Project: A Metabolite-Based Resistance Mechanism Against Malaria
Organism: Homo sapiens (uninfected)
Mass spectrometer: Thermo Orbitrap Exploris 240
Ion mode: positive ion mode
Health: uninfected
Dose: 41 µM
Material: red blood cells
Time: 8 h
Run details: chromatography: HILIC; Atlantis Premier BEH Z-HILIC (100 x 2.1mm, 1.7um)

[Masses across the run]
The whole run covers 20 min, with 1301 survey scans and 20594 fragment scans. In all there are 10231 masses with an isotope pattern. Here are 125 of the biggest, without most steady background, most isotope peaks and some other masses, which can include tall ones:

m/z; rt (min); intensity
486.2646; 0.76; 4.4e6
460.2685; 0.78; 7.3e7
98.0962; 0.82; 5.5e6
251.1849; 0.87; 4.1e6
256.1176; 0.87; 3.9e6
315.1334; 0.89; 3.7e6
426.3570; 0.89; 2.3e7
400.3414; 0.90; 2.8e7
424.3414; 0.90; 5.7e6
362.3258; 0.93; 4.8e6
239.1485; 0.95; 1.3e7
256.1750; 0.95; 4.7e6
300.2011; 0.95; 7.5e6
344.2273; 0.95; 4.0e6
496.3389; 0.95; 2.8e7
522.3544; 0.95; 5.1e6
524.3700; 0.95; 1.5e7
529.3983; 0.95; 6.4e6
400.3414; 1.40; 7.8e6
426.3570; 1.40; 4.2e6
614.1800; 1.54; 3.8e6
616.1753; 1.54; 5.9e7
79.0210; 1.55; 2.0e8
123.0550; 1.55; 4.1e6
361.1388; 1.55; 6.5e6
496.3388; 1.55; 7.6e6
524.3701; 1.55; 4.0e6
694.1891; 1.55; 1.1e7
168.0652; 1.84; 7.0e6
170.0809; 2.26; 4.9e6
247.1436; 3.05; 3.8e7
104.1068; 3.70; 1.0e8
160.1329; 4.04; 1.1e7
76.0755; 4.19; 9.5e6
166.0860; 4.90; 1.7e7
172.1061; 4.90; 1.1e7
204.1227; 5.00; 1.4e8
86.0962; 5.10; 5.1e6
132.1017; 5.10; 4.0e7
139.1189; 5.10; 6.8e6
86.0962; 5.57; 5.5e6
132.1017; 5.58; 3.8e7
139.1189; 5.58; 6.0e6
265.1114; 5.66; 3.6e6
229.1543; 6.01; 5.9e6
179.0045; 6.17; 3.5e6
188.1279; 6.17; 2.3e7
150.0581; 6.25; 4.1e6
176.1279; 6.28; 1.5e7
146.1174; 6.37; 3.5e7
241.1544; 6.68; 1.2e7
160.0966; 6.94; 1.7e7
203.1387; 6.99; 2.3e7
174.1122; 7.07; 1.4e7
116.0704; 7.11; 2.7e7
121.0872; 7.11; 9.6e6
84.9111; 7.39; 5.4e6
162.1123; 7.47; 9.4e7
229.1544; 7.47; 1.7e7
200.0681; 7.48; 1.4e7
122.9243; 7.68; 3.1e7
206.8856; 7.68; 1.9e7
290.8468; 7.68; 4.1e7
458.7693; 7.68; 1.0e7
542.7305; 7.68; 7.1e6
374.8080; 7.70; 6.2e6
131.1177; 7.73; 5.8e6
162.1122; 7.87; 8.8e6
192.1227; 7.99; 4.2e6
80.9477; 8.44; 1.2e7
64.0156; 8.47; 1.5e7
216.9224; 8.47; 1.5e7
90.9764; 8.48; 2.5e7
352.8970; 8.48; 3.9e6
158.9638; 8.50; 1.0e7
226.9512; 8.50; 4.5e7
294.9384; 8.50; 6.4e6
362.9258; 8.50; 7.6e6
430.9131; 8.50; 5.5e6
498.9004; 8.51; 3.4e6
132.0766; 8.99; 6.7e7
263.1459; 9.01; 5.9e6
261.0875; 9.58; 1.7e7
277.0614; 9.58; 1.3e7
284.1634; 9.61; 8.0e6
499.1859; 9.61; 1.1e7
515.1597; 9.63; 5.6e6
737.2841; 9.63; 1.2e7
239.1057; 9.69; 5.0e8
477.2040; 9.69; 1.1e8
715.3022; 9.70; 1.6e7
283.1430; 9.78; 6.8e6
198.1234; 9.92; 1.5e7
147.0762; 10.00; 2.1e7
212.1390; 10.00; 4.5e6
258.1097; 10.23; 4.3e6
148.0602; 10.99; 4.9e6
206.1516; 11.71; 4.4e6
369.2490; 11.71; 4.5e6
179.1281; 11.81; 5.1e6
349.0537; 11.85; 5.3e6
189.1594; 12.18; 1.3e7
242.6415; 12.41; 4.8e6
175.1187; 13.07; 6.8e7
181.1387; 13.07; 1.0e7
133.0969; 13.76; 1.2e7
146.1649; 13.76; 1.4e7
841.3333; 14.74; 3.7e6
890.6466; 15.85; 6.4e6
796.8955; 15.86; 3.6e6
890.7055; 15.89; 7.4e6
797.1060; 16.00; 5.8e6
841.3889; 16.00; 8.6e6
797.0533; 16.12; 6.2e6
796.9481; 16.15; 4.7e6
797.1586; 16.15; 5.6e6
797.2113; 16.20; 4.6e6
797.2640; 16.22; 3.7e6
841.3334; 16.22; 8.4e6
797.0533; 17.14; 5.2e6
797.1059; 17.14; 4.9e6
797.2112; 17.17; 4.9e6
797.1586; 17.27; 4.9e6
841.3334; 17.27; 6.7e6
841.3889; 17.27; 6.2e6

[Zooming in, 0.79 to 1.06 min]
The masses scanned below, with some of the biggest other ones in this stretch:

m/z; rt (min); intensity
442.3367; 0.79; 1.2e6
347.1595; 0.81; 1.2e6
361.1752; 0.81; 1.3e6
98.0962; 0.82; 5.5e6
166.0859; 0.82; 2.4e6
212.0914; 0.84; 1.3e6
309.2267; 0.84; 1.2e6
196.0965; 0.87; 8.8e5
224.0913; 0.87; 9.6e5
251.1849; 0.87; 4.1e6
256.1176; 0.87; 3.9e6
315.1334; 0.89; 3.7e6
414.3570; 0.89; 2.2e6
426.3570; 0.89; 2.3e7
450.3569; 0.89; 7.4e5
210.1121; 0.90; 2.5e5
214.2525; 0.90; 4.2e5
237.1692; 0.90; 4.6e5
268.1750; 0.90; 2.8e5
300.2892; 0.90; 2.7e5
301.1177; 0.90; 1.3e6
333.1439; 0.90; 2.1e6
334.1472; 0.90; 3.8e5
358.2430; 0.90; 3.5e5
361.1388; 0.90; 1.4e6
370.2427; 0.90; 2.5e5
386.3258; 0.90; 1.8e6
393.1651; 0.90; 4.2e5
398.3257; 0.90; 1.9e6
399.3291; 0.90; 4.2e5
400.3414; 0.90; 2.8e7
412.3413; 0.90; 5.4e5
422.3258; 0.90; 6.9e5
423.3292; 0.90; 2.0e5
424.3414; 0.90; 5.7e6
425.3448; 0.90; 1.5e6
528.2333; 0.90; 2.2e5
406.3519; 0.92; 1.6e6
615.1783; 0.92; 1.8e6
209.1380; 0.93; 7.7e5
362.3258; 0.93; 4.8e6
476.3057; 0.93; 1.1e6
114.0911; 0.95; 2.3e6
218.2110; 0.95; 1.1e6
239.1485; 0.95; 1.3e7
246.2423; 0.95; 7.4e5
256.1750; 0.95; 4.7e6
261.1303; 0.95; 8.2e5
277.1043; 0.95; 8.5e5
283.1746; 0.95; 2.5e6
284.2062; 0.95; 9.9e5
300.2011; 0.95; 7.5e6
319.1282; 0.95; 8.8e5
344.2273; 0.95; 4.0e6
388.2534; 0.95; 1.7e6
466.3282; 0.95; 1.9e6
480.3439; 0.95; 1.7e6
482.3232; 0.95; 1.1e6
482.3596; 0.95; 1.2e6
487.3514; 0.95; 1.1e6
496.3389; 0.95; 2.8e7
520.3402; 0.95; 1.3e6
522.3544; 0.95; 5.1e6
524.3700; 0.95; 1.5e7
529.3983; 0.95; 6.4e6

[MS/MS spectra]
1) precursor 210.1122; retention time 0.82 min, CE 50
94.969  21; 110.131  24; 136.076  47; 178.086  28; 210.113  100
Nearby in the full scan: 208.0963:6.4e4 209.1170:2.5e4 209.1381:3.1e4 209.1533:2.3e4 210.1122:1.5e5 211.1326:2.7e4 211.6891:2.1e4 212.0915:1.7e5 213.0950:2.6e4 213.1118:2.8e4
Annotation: Likely formula C11H15NO3 ([M+H]+, ion C11H16NO3+).
Possible structures for C11H15NO3 [M+H]+ (probability):
- 28% methyl 4-acetyl-1,2,5-trimethylpyrrole-3-carboxylate, COC(=O)c1c(C(C)=O)c(C)n(C)c1C
- 6% Luteoethanone A, COC1=CC(C(C)=O)=CN(C)C12OC2C
- 4% methyl 3-(5-formyl-2,4-dimethyl-1H-pyrrol-3-yl)propanoate, COC(=O)CCc1c(C)[nH]c(C=O)c1C
- 62% other
Assigned peaks:
- 136.076: C8H10NO+
- 178.086: C10H12NO2+
- 210.113: C11H16NO3+ (precursor)

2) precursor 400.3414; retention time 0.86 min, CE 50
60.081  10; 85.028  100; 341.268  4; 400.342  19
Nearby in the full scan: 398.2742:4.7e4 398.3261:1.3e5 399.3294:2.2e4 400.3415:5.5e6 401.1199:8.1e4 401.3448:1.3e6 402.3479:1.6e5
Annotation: Composition C23H46NO4+; not identified further.
Assigned peaks:
- 60.081: C3H10N+
- 85.028: C4H5O2+
- 341.268: C20H37O4+
- 400.342: C23H46NO4+ (precursor)

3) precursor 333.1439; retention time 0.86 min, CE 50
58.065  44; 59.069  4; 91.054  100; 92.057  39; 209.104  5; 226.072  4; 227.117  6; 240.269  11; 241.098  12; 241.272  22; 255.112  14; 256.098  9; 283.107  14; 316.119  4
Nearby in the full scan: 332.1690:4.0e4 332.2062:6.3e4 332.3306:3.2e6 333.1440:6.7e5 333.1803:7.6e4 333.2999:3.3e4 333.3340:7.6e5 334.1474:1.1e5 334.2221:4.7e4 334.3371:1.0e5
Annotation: Composition C17H21N2O5+; not identified further. Another ion of the same compound would help confirm this.
Assigned peaks:
- 58.065: C3H8N+
- 91.054: C7H7+
- 227.117: C14H15N2O+
- 241.098: C14H13N2O2+
- 255.112: C15H15N2O2+
- 283.107: C16H15N2O3+

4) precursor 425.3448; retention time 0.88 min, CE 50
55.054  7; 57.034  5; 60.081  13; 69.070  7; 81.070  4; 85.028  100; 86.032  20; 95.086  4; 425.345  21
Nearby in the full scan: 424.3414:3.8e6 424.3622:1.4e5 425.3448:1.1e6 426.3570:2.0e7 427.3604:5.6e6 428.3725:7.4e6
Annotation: Composition C25H46NO4+; not identified further. Likely class: Fatty Acyls. The selected precursor is its M+1 isotope peak.

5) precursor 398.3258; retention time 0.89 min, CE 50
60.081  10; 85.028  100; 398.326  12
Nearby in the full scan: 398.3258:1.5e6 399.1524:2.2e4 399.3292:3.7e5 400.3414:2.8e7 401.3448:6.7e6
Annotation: Fragments are those of a acylcarnitine. Mass fits CAR 16:1, C23H43NO4, as [M+H]+. Double-bond position and branching are not determined.
Assigned peaks:
- 60.081: C3H10N+
- 85.028: C4H5O2+
- 398.326: C23H44NO4+ (precursor)

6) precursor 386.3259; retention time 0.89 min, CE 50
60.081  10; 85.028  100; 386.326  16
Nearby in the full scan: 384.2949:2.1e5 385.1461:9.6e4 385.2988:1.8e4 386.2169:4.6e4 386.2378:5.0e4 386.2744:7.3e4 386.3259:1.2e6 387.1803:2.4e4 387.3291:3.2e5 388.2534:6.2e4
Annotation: acylcarnitine; CAR 15:0; C22H43NO4; [M+H]+. Branching and the place of the chain on the backbone are not determined.
Assigned peaks:
- 60.081: C3H10N+
- 85.028: C4H5O2+
- 386.326: C22H44NO4+ (precursor)

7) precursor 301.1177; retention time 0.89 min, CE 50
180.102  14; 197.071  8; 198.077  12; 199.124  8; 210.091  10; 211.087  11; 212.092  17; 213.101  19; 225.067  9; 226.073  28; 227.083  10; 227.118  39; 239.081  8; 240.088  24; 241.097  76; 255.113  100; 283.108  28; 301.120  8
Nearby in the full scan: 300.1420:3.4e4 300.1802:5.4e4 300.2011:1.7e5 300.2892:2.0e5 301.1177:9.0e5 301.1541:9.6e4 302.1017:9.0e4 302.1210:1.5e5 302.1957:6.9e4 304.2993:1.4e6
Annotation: Composition C16H17N2O4+; not identified further.
Assigned peaks:
- 180.102: C10H14NO2+
- 197.071: C12H9N2O+
- 210.091: C14H12NO+
- 211.087: C13H11N2O+
- 212.092: C10H14NO4+
- 213.101: C13H13N2O+
- 226.073: C13H10N2O2+•
- 227.118: C14H15N2O+
- 239.081: C14H11N2O2+
- 240.088: C14H12N2O2+•
- 241.097: C14H13N2O2+
- 255.113: C15H15N2O2+
- 283.108: C16H15N2O3+
- 301.120: C16H17N2O4+ (precursor)

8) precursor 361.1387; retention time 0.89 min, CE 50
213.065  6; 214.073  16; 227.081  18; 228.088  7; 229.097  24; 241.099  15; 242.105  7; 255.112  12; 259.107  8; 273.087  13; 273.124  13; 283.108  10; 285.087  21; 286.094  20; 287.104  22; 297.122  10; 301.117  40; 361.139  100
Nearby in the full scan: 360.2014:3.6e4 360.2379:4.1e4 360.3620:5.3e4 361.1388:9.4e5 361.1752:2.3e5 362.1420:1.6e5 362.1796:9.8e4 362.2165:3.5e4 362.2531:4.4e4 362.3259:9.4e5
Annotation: Likely formula C18H20N2O6 ([M+H]+, ion C18H21N2O6+).
Assigned peaks:
- 213.065: C12H9N2O2+
- 214.073: C12H10N2O2+•
- 227.081: C13H11N2O2+
- 229.097: C13H13N2O2+
- 255.112: C15H15N2O2+
- 259.107: C14H15N2O3+
- 273.087: C14H13N2O4+
- 273.124: C15H17N2O3+
- 283.108: C16H15N2O3+
- 285.087: C15H13N2O4+
- 286.094: C15H14N2O4+•
- 297.122: C17H17N2O3+
- 301.117: C16H17N2O4+
- 361.139: C18H21N2O6+ (precursor)

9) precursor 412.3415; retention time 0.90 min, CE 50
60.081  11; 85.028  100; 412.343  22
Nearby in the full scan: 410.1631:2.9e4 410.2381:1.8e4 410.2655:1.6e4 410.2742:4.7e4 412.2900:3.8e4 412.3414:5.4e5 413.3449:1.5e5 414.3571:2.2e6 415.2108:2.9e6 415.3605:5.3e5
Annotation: Composition C24H46NO4+; not identified further. Likely class: Fatty Acyls.
Assigned peaks:
- 60.081: C3H10N+
- 85.028: C4H5O2+
- 412.343: C24H46NO4+ (precursor)

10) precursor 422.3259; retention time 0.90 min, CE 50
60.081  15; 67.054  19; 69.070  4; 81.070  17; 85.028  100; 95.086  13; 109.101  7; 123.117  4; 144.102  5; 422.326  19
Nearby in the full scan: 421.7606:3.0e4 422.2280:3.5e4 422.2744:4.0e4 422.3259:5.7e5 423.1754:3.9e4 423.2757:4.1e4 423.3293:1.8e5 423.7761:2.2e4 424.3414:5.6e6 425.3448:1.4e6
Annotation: Composition C25H44NO4+; not identified further.
Assigned peaks:
- 60.081: C3H10N+
- 67.054: C5H7+
- 69.070: C5H9+
- 81.070: C6H9+
- 85.028: C4H5O2+
- 95.086: C7H11+
- 109.101: C8H13+
- 123.117: C9H15+
- 144.102: C7H14NO2+
- 422.326: C25H44NO4+ (precursor)

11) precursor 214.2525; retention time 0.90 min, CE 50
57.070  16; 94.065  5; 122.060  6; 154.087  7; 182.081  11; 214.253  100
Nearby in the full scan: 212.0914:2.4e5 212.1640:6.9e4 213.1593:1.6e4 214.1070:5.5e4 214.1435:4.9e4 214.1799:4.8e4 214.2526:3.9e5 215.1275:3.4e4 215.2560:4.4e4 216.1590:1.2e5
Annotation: Composition C14H32N+; not identified further.

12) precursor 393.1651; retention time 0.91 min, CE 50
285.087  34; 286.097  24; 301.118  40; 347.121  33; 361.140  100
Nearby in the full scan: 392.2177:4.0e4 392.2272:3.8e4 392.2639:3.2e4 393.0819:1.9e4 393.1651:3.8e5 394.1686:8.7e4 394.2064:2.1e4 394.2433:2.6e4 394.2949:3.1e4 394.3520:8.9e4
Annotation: Best ion formula, uncertain: C19H25N2O7+. Another ion of the same compound would help confirm this.
Assigned peaks:
- 301.118: C16H17N2O4+
- 361.140: C18H21N2O6+

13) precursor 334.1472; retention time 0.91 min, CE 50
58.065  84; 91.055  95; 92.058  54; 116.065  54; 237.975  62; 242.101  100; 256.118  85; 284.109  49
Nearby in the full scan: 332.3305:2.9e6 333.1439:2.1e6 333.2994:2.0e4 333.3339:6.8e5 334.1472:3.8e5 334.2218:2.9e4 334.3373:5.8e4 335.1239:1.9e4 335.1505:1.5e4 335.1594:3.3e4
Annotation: Best ion formula, uncertain: C17H21N2O5+. The selected precursor is its M+1 isotope peak.

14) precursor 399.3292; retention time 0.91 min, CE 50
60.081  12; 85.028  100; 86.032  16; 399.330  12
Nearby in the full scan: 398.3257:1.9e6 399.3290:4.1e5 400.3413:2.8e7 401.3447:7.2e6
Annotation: Composition C23H44NO4+; not identified further. The selected precursor is its M+1 isotope peak.

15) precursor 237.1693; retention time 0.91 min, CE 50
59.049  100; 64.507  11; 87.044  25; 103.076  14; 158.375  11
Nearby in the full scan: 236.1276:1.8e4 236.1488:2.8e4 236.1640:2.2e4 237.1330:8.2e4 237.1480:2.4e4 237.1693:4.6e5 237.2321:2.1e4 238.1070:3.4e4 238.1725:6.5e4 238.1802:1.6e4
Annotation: Likely formula C11H24O5 ([M+H]+, ion C11H25O5+).
Assigned peaks:
- 59.049: C3H7O+
- 87.044: C4H7O2+
- 103.076: C5H11O2+

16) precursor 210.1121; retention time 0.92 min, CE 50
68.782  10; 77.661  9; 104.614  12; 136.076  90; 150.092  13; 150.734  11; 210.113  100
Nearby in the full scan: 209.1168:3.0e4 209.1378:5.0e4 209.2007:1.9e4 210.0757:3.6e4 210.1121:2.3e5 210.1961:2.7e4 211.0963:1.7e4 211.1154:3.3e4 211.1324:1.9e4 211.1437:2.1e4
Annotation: Likely formula C11H15NO3 ([M+H]+, ion C11H16NO3+).
Possible structures for C11H15NO3 [M+H]+ (probability):
- 10% methyl 2-[4-(dimethylamino)phenyl]-2-hydroxyacetate, COC(=O)C(O)c1ccc(N(C)C)cc1
- 90% other
Assigned peaks:
- 136.076: C8H10NO+
- 150.092: C9H12NO+
- 210.113: C11H16NO3+ (precursor)

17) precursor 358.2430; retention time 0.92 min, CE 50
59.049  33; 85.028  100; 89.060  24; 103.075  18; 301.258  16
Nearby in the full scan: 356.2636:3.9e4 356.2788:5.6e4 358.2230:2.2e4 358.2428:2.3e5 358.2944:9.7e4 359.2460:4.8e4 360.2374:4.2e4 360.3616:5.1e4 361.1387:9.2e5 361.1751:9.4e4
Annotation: Tentatively COCCOCCOCCOCCOCCOCCOCCO (C15H32O8, [M+NH4]+). Likely class: Organooxygen compounds.
Possible structures for C15H32O8 [M+NH4]+ (probability):
- 63% COCCOCCOCCOCCOCCOCCOCCO
- 37% other
Assigned peaks:
- 59.049: C3H7O+
- 85.028: C4H5O2+
- 89.060: C4H9O2+
- 103.075: C5H11O2+

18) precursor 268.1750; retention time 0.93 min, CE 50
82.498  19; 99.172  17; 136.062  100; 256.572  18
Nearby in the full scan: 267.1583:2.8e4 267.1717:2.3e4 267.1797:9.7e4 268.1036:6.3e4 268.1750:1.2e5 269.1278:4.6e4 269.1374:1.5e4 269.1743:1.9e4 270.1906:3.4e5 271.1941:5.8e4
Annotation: Composition C11H26NO6+; not identified further. This scan alone may not settle the call.

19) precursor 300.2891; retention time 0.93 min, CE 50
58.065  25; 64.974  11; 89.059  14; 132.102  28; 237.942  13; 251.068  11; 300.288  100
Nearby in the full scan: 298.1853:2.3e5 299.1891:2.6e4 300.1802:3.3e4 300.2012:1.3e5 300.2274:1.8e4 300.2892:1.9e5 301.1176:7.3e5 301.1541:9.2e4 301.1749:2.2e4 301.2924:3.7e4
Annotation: Composition C18H38NO2+; not identified further. Possibly formed in the source.
Assigned peaks:
- 58.065: C3H8N+
- 132.102: C6H14NO2+
- 300.288: C18H38NO2+ (precursor)

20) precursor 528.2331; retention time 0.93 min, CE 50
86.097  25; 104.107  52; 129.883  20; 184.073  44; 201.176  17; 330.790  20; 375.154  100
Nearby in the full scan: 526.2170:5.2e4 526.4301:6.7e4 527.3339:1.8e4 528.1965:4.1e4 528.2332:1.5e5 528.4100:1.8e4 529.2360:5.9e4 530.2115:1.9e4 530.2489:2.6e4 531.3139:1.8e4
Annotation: Tentative formulas, best first: C27H34N3O8+, score 0.38. Fragments with one fitting formula: 104.107 C5H14NO+, 86.097 C5H12N+. Commonly read as 104.107 (choline), though other structures fit.

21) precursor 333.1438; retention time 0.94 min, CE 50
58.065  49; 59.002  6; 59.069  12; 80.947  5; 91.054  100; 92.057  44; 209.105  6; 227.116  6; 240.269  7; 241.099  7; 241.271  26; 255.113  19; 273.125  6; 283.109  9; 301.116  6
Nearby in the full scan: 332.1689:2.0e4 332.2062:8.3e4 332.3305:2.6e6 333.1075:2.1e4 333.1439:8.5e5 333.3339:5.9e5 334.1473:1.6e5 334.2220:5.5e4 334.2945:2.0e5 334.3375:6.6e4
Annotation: Composition C17H21N2O5+; not identified further. Another ion of the same compound would help confirm this.
Assigned peaks:
- 58.065: C3H8N+
- 91.054: C7H7+
- 255.113: C15H15N2O2+

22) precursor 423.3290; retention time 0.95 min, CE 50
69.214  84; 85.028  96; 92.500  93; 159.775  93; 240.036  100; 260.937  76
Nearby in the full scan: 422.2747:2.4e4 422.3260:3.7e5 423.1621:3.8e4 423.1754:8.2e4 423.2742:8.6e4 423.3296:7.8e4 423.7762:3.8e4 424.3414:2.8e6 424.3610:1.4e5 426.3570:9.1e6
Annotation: Composition C25H44NO4+; not identified further. The selected precursor is its M+1 isotope peak. The spectrum may be mixed.

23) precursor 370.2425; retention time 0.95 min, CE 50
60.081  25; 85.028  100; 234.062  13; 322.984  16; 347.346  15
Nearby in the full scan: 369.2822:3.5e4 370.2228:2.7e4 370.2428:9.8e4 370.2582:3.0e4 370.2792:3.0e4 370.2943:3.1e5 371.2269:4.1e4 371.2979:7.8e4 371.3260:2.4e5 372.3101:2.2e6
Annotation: Composition C16H36NO8+; not identified further. This scan alone may not settle the call. The spectrum may be mixed.
Assigned peaks:
- 85.028: C4H5O2+

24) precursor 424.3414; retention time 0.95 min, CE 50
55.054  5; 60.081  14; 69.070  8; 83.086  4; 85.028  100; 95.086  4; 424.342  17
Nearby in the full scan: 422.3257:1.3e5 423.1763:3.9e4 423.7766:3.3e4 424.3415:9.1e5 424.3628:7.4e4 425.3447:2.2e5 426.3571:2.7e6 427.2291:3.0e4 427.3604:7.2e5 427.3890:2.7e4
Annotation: Composition C25H46NO4+; not identified further. Likely class: Fatty Acyls.
Assigned peaks:
- 55.054: C4H7+
- 60.081: C3H10N+
- 69.070: C5H9+
- 83.086: C6H11+
- 85.028: C4H5O2+
- 95.086: C7H11+
- 424.342: C25H46NO4+ (precursor)

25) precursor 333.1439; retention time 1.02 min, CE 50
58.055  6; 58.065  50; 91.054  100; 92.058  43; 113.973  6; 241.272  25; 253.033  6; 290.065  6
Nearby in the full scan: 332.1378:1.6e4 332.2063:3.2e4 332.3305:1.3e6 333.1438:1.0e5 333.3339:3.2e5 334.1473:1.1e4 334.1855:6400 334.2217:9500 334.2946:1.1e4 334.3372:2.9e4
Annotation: Best ion formula, uncertain: C17H21N2O5+. This scan alone may not settle the call. The spectrum may be mixed.
Assigned peaks:
- 58.065: C3H8N+
- 91.054: C7H7+

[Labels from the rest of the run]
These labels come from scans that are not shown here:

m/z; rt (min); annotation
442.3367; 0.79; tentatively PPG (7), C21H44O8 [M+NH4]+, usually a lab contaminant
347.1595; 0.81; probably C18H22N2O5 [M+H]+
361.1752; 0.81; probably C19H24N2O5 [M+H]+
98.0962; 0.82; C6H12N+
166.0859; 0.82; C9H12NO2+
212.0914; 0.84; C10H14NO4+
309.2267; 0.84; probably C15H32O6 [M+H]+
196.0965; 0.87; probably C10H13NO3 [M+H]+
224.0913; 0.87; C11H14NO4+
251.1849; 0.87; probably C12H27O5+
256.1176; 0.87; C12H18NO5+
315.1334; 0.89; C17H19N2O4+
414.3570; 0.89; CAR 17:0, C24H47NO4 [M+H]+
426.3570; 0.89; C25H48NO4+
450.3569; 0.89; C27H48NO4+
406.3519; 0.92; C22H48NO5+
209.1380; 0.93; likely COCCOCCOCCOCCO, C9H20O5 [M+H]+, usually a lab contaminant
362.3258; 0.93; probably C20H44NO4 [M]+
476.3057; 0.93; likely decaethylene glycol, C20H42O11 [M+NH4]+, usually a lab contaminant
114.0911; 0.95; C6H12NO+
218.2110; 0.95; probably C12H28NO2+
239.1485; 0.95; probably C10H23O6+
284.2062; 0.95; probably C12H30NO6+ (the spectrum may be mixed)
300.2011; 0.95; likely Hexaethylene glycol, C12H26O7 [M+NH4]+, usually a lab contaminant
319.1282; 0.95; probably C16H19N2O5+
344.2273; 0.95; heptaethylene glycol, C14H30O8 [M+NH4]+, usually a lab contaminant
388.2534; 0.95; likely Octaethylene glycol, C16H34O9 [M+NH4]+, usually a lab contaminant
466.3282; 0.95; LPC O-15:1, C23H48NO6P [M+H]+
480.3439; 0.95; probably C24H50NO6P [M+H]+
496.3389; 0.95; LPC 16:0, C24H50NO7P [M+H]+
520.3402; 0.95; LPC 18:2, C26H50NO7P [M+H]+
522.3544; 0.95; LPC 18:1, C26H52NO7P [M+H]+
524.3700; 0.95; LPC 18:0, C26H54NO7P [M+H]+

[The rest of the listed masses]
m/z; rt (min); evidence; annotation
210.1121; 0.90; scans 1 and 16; probably C11H15NO3 [M+H]+
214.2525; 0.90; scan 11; probably C14H32N+
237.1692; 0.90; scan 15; probably C11H24O5 [M+H]+
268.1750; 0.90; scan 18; probably C11H26NO6+
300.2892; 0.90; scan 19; C18H38NO2+
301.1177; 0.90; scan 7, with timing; C16H17N2O4+, probably an in-source fragment of the molecule that gives 361.1388 (C18H20N2O6)
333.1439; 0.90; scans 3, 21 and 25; probably C17H21N2O5+
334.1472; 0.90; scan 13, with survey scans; probably an isotope peak of 333.1439
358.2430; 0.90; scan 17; tentatively COCCOCCOCCOCCOCCOCCOCCO, C15H32O8 [M+NH4]+, usually a lab contaminant
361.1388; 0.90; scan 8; probably C18H20N2O6 [M+H]+
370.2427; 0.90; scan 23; probably C16H36NO8+ (the spectrum may be mixed)
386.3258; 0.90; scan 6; CAR 15:0, C22H43NO4 [M+H]+
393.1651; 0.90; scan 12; tentatively C19H25N2O7+
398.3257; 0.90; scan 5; CAR 16:1, C23H43NO4 [M+H]+
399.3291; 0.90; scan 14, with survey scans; probably an isotope peak of 398.3257
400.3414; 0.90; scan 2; C23H46NO4+
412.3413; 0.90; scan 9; C24H46NO4+
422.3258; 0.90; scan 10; C25H44NO4+
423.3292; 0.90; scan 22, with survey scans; probably an isotope peak of 422.3258
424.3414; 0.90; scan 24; C25H46NO4+
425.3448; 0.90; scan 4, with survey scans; probably an isotope peak of 424.3414
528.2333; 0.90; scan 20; unknown
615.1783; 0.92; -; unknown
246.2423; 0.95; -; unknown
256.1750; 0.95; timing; probably [M+NH4]+ of the molecule that gives 239.1485 (C10H22O6)
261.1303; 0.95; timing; probably [M+Na]+ of the molecule that gives 239.1485 (C10H22O6)
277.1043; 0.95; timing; probably [M+K]+ of the molecule that gives 239.1485 (C10H22O6)
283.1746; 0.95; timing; probably [M+H]+ of the molecule that gives 300.2011 (likely Hexaethylene glycol), usually a lab contaminant
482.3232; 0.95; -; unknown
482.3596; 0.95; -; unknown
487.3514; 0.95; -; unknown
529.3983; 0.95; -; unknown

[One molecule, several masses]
- At 0.90 min, 2 masses probably come from one molecule, C18H20N2O6: 361.1388 [M+H]+ and 301.1177 fragment.
- At 0.95 min, 2 masses probably come from one molecule, likely Hexaethylene glycol (C12H26O7), usually a lab contaminant: 300.2011 [M+NH4]+ and 283.1746 [M+H]+.
- At 0.95 min, 4 masses probably come from one molecule, C10H22O6: 239.1485 [M+H]+, 261.1303 [M+Na]+, 256.1750 [M+NH4]+ and 277.1043 [M+K]+.